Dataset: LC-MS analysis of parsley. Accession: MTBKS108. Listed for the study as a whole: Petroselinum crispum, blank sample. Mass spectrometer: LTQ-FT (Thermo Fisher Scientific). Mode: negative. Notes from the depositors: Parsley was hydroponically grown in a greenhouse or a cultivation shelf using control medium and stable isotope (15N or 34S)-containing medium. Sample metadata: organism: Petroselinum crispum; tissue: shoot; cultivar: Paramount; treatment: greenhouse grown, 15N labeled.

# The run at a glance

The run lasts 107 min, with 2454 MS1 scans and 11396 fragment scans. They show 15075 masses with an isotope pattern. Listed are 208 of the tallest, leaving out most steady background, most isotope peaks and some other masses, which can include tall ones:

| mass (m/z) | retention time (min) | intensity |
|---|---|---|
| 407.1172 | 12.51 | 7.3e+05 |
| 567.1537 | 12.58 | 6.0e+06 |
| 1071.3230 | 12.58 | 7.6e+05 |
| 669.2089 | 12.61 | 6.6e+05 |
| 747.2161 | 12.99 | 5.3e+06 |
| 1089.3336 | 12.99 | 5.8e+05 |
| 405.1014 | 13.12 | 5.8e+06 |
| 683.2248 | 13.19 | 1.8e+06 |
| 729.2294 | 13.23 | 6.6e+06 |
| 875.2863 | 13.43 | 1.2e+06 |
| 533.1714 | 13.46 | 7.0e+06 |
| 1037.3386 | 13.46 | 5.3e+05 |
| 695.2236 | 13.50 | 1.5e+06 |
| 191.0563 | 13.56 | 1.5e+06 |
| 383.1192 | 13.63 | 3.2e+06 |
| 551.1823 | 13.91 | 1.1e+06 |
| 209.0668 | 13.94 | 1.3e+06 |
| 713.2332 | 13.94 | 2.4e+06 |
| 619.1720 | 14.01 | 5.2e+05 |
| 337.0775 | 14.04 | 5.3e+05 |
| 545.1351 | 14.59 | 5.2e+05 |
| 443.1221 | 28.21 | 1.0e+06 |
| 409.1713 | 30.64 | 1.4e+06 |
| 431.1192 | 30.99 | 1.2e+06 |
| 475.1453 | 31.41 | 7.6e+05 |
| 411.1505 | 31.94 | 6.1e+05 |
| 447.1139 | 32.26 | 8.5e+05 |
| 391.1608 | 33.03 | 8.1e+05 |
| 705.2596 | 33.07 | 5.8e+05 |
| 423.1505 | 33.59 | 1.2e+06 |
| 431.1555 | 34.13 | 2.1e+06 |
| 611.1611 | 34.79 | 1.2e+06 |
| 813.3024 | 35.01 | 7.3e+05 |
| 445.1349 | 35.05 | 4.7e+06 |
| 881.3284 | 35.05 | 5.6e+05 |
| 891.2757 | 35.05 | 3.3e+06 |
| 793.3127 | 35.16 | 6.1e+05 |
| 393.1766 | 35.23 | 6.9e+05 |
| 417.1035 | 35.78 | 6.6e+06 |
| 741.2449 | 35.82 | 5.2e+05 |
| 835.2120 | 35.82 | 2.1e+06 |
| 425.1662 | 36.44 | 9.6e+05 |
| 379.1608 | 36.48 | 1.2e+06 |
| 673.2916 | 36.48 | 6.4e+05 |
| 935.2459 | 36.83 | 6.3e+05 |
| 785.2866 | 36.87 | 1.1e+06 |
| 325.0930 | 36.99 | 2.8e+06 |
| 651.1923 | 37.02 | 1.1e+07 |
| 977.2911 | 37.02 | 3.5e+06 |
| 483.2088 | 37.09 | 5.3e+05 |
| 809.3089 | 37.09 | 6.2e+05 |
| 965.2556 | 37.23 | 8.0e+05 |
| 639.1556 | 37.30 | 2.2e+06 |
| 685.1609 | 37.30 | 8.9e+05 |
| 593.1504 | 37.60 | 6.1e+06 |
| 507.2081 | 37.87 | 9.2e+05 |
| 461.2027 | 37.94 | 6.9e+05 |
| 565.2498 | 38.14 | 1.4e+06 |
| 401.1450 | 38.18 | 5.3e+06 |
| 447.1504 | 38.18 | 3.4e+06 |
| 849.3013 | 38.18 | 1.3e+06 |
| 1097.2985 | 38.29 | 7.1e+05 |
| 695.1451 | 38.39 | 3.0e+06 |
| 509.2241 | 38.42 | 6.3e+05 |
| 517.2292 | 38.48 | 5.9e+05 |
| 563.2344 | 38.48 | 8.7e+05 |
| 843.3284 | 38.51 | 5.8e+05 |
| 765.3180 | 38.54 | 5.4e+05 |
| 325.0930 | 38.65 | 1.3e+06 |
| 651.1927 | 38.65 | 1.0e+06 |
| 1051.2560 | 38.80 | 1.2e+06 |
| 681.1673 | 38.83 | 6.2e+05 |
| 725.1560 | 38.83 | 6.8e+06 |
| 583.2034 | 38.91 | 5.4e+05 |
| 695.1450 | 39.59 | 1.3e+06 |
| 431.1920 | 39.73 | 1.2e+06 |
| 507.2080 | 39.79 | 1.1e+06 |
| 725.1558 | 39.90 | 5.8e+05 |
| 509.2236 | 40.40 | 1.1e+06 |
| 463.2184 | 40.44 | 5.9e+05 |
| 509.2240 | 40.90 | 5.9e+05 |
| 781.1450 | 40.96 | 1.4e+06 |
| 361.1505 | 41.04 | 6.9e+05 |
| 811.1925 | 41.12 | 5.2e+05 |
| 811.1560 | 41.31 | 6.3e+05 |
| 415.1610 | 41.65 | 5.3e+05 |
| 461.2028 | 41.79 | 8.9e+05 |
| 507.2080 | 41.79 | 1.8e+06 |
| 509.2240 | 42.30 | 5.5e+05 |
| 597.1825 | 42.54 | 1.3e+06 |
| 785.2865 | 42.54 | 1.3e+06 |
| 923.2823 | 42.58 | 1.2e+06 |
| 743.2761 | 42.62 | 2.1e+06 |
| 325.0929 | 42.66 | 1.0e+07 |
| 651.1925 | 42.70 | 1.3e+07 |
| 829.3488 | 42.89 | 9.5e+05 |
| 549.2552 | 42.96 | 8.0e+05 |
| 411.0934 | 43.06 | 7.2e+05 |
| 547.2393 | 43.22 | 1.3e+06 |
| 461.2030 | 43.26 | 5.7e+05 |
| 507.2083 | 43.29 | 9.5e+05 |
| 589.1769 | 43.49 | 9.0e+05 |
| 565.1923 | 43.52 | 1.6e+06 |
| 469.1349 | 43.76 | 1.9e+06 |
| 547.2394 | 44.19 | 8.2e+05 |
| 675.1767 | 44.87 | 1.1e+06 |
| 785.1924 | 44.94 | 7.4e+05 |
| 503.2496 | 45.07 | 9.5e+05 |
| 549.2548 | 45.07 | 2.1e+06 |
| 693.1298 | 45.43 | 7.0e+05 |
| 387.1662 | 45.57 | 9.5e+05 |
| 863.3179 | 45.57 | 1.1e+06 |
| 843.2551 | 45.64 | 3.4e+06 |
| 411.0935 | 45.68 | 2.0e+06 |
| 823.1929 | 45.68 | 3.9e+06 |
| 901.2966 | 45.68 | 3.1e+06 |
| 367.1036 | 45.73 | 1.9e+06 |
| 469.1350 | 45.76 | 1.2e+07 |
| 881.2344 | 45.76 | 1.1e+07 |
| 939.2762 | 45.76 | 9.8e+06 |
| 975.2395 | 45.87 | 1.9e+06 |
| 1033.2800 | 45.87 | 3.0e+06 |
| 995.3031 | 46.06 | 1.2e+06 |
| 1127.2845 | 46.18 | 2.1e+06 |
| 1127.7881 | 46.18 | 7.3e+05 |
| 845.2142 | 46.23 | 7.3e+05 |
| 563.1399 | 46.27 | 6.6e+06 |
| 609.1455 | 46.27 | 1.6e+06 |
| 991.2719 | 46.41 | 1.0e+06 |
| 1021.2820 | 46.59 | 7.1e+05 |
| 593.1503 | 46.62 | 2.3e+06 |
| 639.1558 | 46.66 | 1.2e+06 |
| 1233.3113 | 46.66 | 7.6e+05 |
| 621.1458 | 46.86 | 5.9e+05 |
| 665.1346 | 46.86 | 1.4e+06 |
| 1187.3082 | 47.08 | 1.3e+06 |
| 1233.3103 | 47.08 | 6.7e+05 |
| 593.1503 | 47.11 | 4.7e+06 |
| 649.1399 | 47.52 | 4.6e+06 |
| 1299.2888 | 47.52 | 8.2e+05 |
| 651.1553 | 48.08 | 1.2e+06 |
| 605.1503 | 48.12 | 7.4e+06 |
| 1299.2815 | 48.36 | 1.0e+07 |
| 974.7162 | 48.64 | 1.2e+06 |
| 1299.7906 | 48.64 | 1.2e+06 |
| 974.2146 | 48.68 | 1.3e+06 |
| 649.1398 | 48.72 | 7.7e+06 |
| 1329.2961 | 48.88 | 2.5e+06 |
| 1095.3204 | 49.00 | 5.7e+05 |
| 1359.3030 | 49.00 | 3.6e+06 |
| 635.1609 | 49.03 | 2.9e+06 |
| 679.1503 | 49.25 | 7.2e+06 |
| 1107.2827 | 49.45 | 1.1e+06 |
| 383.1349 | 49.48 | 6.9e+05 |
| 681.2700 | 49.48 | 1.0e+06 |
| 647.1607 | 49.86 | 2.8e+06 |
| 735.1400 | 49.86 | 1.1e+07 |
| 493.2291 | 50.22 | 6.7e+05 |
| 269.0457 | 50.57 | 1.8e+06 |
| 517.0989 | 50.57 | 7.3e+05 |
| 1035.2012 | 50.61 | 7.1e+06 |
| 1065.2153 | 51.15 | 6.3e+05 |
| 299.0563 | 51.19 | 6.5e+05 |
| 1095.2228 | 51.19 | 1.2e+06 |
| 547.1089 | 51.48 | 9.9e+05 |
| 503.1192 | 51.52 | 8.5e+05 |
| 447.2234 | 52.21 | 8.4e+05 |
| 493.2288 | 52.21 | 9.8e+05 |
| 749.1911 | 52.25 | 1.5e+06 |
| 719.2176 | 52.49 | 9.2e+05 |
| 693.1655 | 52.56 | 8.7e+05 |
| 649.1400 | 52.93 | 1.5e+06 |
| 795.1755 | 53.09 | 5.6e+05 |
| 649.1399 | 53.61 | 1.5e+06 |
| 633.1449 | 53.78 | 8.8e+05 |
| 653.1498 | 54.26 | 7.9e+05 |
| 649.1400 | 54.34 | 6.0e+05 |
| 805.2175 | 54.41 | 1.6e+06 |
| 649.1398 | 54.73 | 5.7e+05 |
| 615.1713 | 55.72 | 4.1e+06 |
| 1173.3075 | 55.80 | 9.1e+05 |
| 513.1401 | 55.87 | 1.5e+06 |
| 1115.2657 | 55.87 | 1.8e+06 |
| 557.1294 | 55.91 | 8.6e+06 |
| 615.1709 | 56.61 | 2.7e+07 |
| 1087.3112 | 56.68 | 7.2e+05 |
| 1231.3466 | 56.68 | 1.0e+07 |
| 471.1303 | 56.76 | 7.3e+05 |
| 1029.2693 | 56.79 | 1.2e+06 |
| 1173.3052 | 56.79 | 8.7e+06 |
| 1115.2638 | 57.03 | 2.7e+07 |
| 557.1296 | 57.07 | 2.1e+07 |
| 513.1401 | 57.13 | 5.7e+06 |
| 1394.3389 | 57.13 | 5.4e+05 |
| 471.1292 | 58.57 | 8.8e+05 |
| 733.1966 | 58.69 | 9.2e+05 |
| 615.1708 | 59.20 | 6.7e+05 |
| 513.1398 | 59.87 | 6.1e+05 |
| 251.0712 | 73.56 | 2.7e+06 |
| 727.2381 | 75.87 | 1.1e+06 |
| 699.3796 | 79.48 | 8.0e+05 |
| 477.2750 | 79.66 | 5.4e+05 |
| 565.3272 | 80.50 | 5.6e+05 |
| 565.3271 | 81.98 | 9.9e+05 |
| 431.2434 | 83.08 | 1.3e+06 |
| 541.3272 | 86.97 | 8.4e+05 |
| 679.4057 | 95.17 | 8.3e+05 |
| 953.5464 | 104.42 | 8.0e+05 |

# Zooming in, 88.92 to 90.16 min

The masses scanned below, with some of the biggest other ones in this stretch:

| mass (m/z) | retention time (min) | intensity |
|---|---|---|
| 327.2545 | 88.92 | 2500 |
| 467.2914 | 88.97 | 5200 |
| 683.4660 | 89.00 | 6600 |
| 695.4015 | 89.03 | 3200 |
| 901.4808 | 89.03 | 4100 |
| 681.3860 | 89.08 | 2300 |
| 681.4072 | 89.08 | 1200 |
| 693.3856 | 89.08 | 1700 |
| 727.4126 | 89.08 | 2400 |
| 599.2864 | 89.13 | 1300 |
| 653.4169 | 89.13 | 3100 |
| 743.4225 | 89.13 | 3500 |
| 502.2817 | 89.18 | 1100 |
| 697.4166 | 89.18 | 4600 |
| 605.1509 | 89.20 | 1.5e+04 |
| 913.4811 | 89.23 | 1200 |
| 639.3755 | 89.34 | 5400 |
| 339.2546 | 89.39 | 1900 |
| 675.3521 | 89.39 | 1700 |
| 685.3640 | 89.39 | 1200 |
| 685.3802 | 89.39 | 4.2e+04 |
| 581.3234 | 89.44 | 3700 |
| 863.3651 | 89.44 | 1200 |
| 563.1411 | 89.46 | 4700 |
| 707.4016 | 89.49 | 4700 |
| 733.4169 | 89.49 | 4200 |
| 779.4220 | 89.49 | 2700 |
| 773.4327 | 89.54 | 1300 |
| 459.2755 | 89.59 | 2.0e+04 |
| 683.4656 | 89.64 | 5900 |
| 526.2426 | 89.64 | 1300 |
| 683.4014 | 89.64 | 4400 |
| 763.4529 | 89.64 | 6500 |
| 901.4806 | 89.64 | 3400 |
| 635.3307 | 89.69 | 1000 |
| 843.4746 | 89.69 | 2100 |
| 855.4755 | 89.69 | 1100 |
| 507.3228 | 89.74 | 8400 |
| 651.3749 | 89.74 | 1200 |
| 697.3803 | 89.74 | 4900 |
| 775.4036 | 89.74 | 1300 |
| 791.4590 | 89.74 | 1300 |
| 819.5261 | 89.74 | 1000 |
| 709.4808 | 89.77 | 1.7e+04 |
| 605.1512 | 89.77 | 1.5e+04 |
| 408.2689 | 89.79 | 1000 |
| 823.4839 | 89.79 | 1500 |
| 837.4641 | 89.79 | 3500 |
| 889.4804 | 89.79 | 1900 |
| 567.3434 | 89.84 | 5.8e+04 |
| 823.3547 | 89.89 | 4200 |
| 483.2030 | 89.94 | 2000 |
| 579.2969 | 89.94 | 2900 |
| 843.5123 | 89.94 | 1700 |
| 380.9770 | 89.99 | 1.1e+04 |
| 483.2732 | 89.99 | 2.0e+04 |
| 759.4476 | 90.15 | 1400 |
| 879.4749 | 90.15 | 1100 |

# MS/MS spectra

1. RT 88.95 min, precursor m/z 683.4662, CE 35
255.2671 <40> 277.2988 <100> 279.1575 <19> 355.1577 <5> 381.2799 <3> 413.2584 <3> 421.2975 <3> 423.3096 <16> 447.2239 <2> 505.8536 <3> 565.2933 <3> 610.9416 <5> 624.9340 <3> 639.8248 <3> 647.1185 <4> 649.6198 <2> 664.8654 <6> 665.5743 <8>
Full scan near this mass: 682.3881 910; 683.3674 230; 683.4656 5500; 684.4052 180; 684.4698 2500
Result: Ion formula probably C38H68O8P-. This scan alone may not settle the call. Some main peaks are unassigned, so the spectrum may be mixed.

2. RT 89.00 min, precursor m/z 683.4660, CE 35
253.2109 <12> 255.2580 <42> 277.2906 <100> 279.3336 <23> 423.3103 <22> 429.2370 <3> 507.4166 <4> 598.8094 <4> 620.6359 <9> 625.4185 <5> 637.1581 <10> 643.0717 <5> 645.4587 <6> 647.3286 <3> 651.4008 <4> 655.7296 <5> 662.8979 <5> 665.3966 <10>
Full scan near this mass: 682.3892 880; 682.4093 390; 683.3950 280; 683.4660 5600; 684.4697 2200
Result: Ion formula probably C38H68O8P-. Estimated probability 0.76.
Fragment ions:
  m/z 277.2906 C20H37-
  m/z 423.3103 C25H43O5-
  m/z 507.4166 C28H60O5P-

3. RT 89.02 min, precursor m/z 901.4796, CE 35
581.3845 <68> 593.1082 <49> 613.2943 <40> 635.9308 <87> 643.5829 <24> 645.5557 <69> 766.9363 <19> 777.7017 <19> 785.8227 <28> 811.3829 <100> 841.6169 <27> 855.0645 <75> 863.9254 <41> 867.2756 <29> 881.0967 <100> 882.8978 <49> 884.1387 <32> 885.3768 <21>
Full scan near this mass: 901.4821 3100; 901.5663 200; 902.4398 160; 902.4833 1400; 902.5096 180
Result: Ion formula probably C45H73O18-. This scan alone may not settle the call. Some main peaks are unassigned, so the spectrum may be mixed.

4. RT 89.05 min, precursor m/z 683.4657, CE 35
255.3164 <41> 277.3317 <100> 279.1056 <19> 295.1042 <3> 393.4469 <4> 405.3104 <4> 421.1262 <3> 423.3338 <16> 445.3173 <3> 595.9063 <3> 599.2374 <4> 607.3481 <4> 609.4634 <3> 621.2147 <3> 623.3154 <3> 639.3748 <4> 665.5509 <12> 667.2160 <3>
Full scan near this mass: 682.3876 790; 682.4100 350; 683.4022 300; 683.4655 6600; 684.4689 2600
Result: Ion formula probably C38H68O8P-. This scan alone may not settle the call. Some main peaks are unassigned, so the spectrum may be mixed.

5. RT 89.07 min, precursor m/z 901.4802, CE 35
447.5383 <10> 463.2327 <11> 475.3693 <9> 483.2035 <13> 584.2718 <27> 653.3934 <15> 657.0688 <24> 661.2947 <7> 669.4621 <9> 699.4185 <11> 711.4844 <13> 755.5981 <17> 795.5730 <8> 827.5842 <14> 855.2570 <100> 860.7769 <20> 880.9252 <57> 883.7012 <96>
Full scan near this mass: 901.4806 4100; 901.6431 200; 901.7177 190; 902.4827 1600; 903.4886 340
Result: Ion formula probably C45H73O18-. This scan alone may not settle the call. Some main peaks are unassigned, so the spectrum may be mixed.

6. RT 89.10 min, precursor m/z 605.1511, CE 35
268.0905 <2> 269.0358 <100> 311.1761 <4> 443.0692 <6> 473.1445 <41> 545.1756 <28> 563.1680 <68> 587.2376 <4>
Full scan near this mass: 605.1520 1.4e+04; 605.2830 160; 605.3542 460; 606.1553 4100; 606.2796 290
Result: Ion formula probably C28H29O15-. This scan alone may not settle the call. Some main peaks are unassigned, so the spectrum may be mixed.

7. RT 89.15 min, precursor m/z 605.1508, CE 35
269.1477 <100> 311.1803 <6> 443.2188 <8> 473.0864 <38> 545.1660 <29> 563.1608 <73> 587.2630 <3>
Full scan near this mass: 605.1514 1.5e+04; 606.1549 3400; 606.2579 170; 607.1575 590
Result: Ion formula probably C28H29O15-. This scan alone may not settle the call. Some main peaks are unassigned, so the spectrum may be mixed.

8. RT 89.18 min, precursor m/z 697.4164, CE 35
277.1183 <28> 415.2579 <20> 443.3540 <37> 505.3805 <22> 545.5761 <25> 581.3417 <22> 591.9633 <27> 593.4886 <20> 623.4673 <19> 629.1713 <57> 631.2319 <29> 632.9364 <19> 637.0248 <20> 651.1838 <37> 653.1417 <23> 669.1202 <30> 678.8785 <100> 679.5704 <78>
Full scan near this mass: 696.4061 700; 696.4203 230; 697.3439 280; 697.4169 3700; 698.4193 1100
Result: Ion formula probably C37H61O12-. Some main peaks are unassigned, so the spectrum may be mixed.

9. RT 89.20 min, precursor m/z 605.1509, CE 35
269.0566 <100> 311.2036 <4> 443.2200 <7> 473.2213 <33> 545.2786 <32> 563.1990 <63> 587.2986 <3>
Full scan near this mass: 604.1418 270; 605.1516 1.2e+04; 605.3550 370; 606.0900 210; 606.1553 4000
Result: Ion formula probably C28H29O15-. This scan alone may not settle the call. Some main peaks are unassigned, so the spectrum may be mixed.

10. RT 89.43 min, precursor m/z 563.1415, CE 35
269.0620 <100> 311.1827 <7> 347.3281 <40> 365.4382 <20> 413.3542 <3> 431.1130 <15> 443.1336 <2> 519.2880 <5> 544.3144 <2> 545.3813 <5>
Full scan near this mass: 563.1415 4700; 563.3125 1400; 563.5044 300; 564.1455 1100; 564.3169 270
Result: Ion formula probably C26H27O14-. This scan alone may not settle the call. Estimated probability 0.89.
Structure candidates for C26H28O14 [M-H]-, most likely first:
  Apiin, O=c1cc(-c2ccc(O)cc2)oc2cc(OC3OC(CO)C(O)C(O)C3OC3OCC(O)(CO)C3O)cc(O)c12, p=0.19
  O=c1cc(-c2ccc(O)cc2)oc2cc(OC3OC(CO)C(OC4OCC(O)(CO)C4O)C(O)C3O)cc(O)c12, p=0.04
  O=c1cc(-c2ccc(OC3OC(CO)C(OC4OC(CO)C(O)C4O)C(O)C3O)cc2)oc2cc(O)cc(O)c12, p=0.04
  Ambocin, O=c1c(-c2ccc(O)cc2)coc2cc(OC3OC(COC4OCC(O)(CO)C4O)C(O)C(O)C3O)cc(O)c12, p=0.03
  none of these, p=0.70
Fragment ions:
  m/z 431.1130 C25H19O7-

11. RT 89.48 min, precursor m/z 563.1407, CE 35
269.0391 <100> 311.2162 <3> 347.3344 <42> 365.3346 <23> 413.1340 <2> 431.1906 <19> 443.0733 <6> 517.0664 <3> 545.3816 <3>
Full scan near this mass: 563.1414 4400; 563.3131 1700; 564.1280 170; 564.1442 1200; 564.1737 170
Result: Ion formula probably C26H27O14-. Estimated probability 0.83.
Structure candidates for C26H28O14 [M-H]-, most likely first:
  Apiin, O=c1cc(-c2ccc(O)cc2)oc2cc(OC3OC(CO)C(O)C(O)C3OC3OCC(O)(CO)C3O)cc(O)c12, p=0.26
  O=c1cc(-c2ccc(OC3OC(CO)C(OC4OC(CO)C(O)C4O)C(O)C3O)cc2)oc2cc(O)cc(O)c12, p=0.05
  O=c1cc(-c2ccc(O)cc2)oc2cc(OC3OC(CO)C(OC4OCC(O)(CO)C4O)C(O)C3O)cc(O)c12, p=0.04
  none of these, p=0.65

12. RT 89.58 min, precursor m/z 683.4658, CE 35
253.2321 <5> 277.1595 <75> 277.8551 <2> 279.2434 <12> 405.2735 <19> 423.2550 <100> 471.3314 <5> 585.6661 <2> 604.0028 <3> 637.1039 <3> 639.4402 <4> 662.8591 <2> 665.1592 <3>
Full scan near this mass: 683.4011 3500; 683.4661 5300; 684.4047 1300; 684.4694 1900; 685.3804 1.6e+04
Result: Ion formula probably C38H68O8P-. This scan alone may not settle the call.

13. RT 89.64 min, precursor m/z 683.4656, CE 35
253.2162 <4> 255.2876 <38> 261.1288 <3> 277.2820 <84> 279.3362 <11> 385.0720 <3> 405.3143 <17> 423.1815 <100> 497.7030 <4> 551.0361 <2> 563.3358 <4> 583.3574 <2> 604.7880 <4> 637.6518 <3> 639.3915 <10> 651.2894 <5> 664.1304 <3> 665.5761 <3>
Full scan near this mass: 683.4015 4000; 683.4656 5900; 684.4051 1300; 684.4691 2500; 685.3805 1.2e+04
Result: Ion formula probably C38H68O8P-. Some main peaks are unassigned, so the spectrum may be mixed.

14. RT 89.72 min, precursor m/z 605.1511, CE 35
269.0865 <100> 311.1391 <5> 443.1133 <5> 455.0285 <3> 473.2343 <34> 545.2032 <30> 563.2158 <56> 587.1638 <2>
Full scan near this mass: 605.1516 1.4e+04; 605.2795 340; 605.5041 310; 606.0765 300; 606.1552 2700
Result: Ion formula probably C28H29O15-. This scan alone may not settle the call. Some main peaks are unassigned, so the spectrum may be mixed.

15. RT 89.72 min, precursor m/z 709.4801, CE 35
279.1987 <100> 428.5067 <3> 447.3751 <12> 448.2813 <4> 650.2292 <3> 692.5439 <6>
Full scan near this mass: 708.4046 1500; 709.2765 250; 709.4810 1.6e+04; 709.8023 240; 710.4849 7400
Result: Ion formula probably C40H70O8P-. This scan alone may not settle the call.

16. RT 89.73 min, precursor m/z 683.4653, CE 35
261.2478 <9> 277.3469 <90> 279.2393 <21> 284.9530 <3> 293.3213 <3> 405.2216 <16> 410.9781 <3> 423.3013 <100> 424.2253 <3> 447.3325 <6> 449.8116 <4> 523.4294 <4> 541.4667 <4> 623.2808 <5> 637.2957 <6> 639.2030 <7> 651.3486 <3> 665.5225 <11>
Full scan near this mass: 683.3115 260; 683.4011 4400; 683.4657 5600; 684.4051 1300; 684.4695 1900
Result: Ion formula probably C38H68O8P-. Some main peaks are unassigned, so the spectrum may be mixed.

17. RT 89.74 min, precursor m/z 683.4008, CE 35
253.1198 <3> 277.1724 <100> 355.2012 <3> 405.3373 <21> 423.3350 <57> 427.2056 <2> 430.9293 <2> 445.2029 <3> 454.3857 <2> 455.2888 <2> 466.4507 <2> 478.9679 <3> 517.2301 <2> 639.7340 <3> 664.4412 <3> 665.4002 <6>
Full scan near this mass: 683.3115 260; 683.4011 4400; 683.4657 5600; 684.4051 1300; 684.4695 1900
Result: Ion formula probably C36H59O12-. This scan alone may not settle the call. Some main peaks are unassigned, so the spectrum may be mixed. The spectrum may be mixed.

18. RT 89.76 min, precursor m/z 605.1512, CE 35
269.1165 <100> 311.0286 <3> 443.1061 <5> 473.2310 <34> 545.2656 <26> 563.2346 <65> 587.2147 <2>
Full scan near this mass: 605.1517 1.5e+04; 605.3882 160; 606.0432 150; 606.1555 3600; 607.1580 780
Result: Ion formula probably C28H29O15-. This scan alone may not settle the call. Some main peaks are unassigned, so the spectrum may be mixed.

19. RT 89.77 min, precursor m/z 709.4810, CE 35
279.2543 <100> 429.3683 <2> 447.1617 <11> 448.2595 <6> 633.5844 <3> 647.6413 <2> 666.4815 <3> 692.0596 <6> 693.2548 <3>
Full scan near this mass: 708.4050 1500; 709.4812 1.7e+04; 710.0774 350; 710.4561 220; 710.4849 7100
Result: Ion formula probably C40H70O8P-. This scan alone may not settle the call. Some main peaks are unassigned, so the spectrum may be mixed.

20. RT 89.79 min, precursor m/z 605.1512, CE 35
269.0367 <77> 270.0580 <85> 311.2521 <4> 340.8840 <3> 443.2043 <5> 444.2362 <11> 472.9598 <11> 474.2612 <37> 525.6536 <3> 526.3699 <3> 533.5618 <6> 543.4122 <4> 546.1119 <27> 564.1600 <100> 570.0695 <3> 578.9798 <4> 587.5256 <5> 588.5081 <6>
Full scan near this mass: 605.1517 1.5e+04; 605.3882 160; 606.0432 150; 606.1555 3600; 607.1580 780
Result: Ion formula probably C28H29O15-. Some main peaks are unassigned, so the spectrum may be mixed.

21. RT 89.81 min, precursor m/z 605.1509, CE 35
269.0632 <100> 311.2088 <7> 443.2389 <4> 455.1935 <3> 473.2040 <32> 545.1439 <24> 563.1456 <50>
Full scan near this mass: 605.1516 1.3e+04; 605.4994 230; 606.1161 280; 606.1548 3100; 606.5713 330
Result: Ion formula probably C28H29O15-. This scan alone may not settle the call.

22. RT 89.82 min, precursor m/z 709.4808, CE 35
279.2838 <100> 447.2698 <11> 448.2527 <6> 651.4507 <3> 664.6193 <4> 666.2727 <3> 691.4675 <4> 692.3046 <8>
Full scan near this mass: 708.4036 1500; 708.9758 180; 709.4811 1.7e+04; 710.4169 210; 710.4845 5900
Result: Ion formula probably C40H70O8P-. This scan alone may not settle the call. Some main peaks are unassigned, so the spectrum may be mixed.

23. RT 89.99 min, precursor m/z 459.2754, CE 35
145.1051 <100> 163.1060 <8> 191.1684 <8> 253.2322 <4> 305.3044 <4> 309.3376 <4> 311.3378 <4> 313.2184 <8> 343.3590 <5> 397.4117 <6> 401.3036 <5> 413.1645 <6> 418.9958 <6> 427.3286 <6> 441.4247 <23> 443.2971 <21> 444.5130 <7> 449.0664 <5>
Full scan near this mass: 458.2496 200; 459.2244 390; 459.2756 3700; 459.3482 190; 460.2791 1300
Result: Ion formula probably C27H39O6-. This scan alone may not settle the call. Some main peaks are unassigned, so the spectrum may be mixed.

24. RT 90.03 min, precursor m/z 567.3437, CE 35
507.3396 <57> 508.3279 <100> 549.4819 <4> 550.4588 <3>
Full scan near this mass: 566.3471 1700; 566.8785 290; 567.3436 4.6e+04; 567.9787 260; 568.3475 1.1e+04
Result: Ion formula probably C33H47N2O6-. This scan alone may not settle the call.

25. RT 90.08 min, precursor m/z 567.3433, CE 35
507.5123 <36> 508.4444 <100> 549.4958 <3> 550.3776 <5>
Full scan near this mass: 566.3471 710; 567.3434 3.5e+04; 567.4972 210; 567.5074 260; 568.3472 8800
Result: Ion formula probably C33H47N2O6-. This scan alone may not settle the call. Some main peaks are unassigned, so the spectrum may be mixed.

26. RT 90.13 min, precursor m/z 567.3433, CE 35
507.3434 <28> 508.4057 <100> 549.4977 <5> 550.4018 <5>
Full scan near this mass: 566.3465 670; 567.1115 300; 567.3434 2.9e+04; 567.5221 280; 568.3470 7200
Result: Ion formula probably C33H47N2O6-. This scan alone may not settle the call. Some main peaks are unassigned, so the spectrum may be mixed.

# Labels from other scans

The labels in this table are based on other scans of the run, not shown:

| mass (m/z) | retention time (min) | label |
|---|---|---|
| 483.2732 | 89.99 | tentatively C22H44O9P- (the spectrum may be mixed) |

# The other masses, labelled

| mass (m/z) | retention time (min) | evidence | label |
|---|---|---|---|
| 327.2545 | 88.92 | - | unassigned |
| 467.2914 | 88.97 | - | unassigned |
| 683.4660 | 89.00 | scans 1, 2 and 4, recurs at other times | tentatively C38H68O8P- (the spectrum may be mixed) (perhaps background, or a peak's tail) |
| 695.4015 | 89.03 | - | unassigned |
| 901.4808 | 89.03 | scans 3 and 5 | tentatively C45H73O18- (the spectrum may be mixed) |
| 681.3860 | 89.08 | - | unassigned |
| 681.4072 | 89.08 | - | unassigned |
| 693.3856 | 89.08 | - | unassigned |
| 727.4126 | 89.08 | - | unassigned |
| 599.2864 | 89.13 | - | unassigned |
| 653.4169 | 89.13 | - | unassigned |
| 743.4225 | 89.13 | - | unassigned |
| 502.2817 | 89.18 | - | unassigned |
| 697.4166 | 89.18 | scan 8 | tentatively C37H61O12- (the spectrum may be mixed) |
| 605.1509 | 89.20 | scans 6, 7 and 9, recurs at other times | tentatively C28H29O15- (the spectrum may be mixed) (perhaps background, or a peak's tail) |
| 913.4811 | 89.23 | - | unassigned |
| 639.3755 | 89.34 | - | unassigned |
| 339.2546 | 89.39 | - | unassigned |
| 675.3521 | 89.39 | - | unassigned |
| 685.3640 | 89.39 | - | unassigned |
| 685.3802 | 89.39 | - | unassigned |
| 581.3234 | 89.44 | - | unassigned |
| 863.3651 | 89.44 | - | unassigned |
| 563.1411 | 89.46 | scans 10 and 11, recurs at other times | tentatively C26H27O14- (perhaps background, or a peak's tail) |
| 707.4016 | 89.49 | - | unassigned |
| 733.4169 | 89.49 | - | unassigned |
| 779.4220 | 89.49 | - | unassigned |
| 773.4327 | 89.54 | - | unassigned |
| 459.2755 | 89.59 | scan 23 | tentatively C27H39O6- (the spectrum may be mixed) |
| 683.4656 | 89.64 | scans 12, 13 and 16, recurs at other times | tentatively C38H68O8P- (perhaps background, or a peak's tail) |
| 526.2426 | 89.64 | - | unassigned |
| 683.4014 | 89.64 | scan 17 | tentatively C36H59O12- (the spectrum may be mixed) |
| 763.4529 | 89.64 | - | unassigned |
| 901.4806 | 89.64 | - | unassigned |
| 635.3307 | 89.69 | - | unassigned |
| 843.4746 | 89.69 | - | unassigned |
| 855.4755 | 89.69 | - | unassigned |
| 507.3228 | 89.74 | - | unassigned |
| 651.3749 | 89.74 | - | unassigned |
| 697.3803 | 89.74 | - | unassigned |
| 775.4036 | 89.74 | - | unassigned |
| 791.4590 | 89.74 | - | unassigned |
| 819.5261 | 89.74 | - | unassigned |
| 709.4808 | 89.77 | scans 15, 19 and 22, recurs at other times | tentatively C40H70O8P- (perhaps background, or a peak's tail) |
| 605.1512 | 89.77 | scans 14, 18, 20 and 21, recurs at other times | tentatively C28H29O15- (the spectrum may be mixed) (perhaps background, or a peak's tail) |
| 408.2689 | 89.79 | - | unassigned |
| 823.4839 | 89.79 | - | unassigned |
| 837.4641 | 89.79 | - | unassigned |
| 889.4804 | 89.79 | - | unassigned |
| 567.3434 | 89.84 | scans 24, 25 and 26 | tentatively C33H47N2O6- |
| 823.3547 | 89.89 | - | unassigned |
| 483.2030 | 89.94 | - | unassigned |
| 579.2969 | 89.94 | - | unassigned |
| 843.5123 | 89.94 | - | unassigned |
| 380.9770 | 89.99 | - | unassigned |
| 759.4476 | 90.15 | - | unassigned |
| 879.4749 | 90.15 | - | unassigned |